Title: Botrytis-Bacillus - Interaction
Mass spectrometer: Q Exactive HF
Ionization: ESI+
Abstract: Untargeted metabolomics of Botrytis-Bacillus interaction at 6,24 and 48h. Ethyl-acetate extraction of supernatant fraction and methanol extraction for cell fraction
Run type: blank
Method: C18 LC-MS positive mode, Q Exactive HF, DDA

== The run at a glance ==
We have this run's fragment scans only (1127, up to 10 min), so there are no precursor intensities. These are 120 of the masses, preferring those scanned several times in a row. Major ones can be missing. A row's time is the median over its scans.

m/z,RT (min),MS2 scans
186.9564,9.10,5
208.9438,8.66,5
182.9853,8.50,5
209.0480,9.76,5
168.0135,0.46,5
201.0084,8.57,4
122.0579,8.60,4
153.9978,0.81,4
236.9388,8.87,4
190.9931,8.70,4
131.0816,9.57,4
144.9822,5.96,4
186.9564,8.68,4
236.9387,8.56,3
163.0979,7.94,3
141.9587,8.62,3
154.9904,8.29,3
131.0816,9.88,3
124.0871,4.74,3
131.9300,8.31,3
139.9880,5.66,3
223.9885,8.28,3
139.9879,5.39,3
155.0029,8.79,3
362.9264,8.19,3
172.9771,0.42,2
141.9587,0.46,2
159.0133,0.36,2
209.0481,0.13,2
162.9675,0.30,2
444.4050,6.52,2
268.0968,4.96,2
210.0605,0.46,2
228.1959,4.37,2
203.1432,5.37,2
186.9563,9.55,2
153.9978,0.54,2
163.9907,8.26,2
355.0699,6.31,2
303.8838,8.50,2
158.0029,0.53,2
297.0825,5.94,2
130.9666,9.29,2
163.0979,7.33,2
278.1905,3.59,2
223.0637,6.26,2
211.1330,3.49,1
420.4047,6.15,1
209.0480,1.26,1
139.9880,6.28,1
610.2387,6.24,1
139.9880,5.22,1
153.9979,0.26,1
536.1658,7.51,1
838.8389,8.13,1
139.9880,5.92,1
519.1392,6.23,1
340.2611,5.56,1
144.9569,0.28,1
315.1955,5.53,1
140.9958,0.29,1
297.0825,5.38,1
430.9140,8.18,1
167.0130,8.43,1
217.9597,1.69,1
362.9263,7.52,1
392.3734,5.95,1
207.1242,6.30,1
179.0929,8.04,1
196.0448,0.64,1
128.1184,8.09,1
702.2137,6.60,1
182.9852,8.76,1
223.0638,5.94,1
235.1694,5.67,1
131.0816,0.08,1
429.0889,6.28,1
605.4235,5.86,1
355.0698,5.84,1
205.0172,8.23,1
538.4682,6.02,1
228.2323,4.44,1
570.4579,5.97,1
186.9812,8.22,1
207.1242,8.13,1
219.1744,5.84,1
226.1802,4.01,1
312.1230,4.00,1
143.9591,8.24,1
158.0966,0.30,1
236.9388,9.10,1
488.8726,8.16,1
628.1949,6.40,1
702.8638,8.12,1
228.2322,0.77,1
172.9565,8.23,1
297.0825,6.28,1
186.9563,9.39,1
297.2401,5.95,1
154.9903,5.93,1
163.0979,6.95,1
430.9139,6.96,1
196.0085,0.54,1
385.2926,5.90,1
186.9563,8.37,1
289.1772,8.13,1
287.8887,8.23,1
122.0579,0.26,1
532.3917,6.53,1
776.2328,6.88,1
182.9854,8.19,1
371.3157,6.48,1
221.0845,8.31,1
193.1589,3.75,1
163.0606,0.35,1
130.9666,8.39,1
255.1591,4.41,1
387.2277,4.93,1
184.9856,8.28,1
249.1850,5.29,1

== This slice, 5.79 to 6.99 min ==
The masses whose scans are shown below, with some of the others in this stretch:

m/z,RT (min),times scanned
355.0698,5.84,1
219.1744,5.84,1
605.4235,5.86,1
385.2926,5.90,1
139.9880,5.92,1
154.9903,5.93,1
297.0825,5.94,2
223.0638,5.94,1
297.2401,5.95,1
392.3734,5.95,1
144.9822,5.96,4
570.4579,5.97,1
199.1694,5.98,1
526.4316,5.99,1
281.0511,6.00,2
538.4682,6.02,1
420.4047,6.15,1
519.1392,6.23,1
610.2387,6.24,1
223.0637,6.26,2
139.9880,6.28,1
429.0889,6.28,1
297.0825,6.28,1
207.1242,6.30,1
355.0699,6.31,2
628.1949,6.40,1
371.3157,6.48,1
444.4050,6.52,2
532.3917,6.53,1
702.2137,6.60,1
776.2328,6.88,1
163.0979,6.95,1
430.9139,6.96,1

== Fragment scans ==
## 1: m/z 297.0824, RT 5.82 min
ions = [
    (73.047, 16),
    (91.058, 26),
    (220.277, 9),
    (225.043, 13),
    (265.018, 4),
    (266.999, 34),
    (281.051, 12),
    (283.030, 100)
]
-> Reads as iron adduct ion (FeC10H25O4S+). Estimated probability 0.68.

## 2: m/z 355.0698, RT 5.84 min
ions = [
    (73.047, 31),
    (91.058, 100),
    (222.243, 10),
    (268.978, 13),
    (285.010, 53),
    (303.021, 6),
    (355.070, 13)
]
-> Likely siloxane background ion. Estimated probability 0.95.

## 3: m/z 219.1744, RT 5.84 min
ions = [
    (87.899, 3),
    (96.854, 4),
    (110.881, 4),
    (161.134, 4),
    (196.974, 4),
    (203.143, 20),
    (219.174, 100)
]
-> Best ion formula, uncertain: C15H23O+. Estimated probability 0.84.
Annotated peaks:
- 203.143 = C14H19O+ loss of CH4
- 219.174 = C15H23O+ (precursor)

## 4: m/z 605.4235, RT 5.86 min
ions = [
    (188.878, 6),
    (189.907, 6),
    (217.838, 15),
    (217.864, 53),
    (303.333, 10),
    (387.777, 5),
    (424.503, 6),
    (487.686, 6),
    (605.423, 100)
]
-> The ion is C30H62NaO10+. This ion alone may not settle the call.

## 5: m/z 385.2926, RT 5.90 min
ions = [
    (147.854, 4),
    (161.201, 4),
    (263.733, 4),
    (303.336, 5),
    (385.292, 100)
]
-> The ion is C20H42NaO5+. This ion alone may not settle the call.

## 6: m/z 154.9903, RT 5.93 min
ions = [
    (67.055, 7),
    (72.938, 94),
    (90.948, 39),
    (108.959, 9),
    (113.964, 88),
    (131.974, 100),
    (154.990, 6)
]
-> Likely inorganic or metal-containing ion. Estimated probability 0.80.

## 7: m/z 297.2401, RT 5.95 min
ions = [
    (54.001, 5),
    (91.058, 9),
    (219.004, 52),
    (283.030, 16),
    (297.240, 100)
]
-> Likely siloxane background ion. A better scan would help confirm this. Estimated probability 0.93.

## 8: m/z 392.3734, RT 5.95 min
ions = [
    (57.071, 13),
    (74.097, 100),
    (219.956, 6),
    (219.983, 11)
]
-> Best ion formula, uncertain: C22H50NO4+. A better scan would help confirm this. Estimated probability 0.82.
Annotated peaks:
- 57.071 = C4H9+
- 74.097 = C4H12N+

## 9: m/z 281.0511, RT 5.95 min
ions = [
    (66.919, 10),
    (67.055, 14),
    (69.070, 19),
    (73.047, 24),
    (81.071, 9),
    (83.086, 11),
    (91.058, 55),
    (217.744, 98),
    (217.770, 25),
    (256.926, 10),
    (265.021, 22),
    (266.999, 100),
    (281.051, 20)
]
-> Likely siloxane background ion. A better scan would help confirm this. Estimated probability 0.93.

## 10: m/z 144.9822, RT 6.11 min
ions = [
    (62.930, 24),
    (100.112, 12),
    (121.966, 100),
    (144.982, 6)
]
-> Likely inorganic or metal-containing ion. Estimated probability 0.80.

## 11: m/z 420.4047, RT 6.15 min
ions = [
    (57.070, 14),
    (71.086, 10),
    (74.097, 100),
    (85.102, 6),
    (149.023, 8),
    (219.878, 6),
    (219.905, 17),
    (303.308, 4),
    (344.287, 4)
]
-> By mass alone: 85.102 C6H13+, 74.097 C4H12N+, 71.086 C5H11+, 57.070 C4H9+. No confident formula. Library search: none.

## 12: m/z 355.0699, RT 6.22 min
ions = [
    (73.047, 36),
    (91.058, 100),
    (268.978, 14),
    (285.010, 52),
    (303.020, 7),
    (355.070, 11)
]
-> Likely siloxane background ion. Estimated probability 0.95.

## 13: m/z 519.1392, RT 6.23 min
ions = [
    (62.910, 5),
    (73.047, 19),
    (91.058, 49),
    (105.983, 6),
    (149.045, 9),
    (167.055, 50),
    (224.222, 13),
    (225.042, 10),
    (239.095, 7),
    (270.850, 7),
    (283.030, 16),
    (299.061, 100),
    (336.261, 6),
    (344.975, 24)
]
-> Likely siloxane background ion. Estimated probability 0.95.

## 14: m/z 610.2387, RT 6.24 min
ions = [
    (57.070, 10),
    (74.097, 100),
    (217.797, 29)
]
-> By mass alone: 74.097 C4H12N+, 57.070 C4H9+. No confident formula. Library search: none.

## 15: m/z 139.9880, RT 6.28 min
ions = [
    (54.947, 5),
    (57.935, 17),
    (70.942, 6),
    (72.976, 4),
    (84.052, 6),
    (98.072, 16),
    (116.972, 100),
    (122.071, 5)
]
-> Likely inorganic or metal-containing ion. Estimated probability 0.80.

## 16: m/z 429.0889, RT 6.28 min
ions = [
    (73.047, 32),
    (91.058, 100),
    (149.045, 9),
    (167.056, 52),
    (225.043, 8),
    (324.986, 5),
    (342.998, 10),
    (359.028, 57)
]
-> Likely siloxane background ion. Estimated probability 0.95.

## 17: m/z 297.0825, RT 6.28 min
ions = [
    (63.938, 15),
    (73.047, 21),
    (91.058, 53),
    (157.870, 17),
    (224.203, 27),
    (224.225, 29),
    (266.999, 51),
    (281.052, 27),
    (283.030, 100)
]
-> Reads as iron adduct ion (FeC10H25O4S+). Estimated probability 0.68.

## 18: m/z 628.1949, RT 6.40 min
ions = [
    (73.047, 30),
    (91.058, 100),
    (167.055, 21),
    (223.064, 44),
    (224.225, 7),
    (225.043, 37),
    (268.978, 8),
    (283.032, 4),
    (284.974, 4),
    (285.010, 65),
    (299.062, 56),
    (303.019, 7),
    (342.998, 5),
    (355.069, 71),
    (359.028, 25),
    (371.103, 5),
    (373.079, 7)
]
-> Likely siloxane background ion. Estimated probability 0.95.

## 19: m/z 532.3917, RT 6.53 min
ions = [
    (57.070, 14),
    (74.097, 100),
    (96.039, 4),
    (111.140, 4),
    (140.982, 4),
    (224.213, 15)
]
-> The ion is C32H55NO3P+. A better scan would help confirm this. Estimated probability 0.90.
Annotated peaks:
- 57.070 = C4H9+

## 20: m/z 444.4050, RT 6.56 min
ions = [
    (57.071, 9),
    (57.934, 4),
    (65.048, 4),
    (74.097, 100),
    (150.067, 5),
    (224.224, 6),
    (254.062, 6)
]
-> The ion is C26H54NO4+. A better scan would help confirm this. Estimated probability 0.92.
Ranked candidates for C26H53NO4 [M+H]+:
- 18% (1-hydroxy-3-octadecoxypropan-2-yl) N-butylcarbamate, CCCCCCCCCCCCCCCCCCOCC(CO)OC(=O)NCCCC
- 82% something else
Annotated peaks:
- 57.071 = C4H9+
- 74.097 = C4H12N+

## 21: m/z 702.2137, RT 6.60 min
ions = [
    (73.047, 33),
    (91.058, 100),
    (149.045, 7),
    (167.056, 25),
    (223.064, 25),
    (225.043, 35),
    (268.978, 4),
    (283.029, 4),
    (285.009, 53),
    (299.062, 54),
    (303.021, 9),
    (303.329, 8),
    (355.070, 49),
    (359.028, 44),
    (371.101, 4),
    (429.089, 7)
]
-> Likely siloxane background ion. Estimated probability 0.95.

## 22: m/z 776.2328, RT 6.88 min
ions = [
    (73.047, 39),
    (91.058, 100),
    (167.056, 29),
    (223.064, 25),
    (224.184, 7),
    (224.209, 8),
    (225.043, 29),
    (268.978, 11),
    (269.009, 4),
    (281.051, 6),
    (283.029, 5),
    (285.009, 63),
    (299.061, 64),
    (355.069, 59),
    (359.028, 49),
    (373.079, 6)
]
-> Likely siloxane background ion. Estimated probability 0.95.

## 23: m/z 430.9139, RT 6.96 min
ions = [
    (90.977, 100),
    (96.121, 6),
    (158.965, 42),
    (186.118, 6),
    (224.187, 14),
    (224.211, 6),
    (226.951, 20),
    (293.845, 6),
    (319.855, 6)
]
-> Likely salt cluster ion. Estimated probability 0.84.

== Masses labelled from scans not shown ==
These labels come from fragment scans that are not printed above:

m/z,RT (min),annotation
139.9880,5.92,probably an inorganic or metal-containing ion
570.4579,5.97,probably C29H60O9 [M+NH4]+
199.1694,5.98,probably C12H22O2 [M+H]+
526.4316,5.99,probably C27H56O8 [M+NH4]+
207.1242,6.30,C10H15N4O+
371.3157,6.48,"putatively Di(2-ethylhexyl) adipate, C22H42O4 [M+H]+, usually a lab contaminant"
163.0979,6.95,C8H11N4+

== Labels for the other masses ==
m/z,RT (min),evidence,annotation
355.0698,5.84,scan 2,probably a siloxane background ion
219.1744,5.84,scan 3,tentatively C15H23O+
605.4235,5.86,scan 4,probably C30H62NaO10+
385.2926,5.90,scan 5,probably C20H42NaO5+
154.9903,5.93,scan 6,probably an inorganic or metal-containing ion
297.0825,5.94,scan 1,probably an iron adduct ion
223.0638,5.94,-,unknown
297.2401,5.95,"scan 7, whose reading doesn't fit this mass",unknown
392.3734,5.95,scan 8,tentatively C22H50NO4+
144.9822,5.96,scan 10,probably an inorganic or metal-containing ion
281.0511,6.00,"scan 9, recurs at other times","probably a siloxane background ion (perhaps background, or a peak's tail)"
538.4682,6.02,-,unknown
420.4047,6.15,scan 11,unknown
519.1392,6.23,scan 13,probably a siloxane background ion
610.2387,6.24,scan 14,unknown
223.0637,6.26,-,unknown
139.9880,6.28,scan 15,probably an inorganic or metal-containing ion
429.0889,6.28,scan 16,probably a siloxane background ion
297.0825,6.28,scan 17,probably an iron adduct ion
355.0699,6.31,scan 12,probably a siloxane background ion
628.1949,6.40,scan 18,probably a siloxane background ion
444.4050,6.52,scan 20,probably C26H54NO4+
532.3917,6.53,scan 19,probably C32H55NO3P+
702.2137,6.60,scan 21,probably a siloxane background ion
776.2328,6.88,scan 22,probably a siloxane background ion
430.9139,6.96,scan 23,probably a salt cluster ion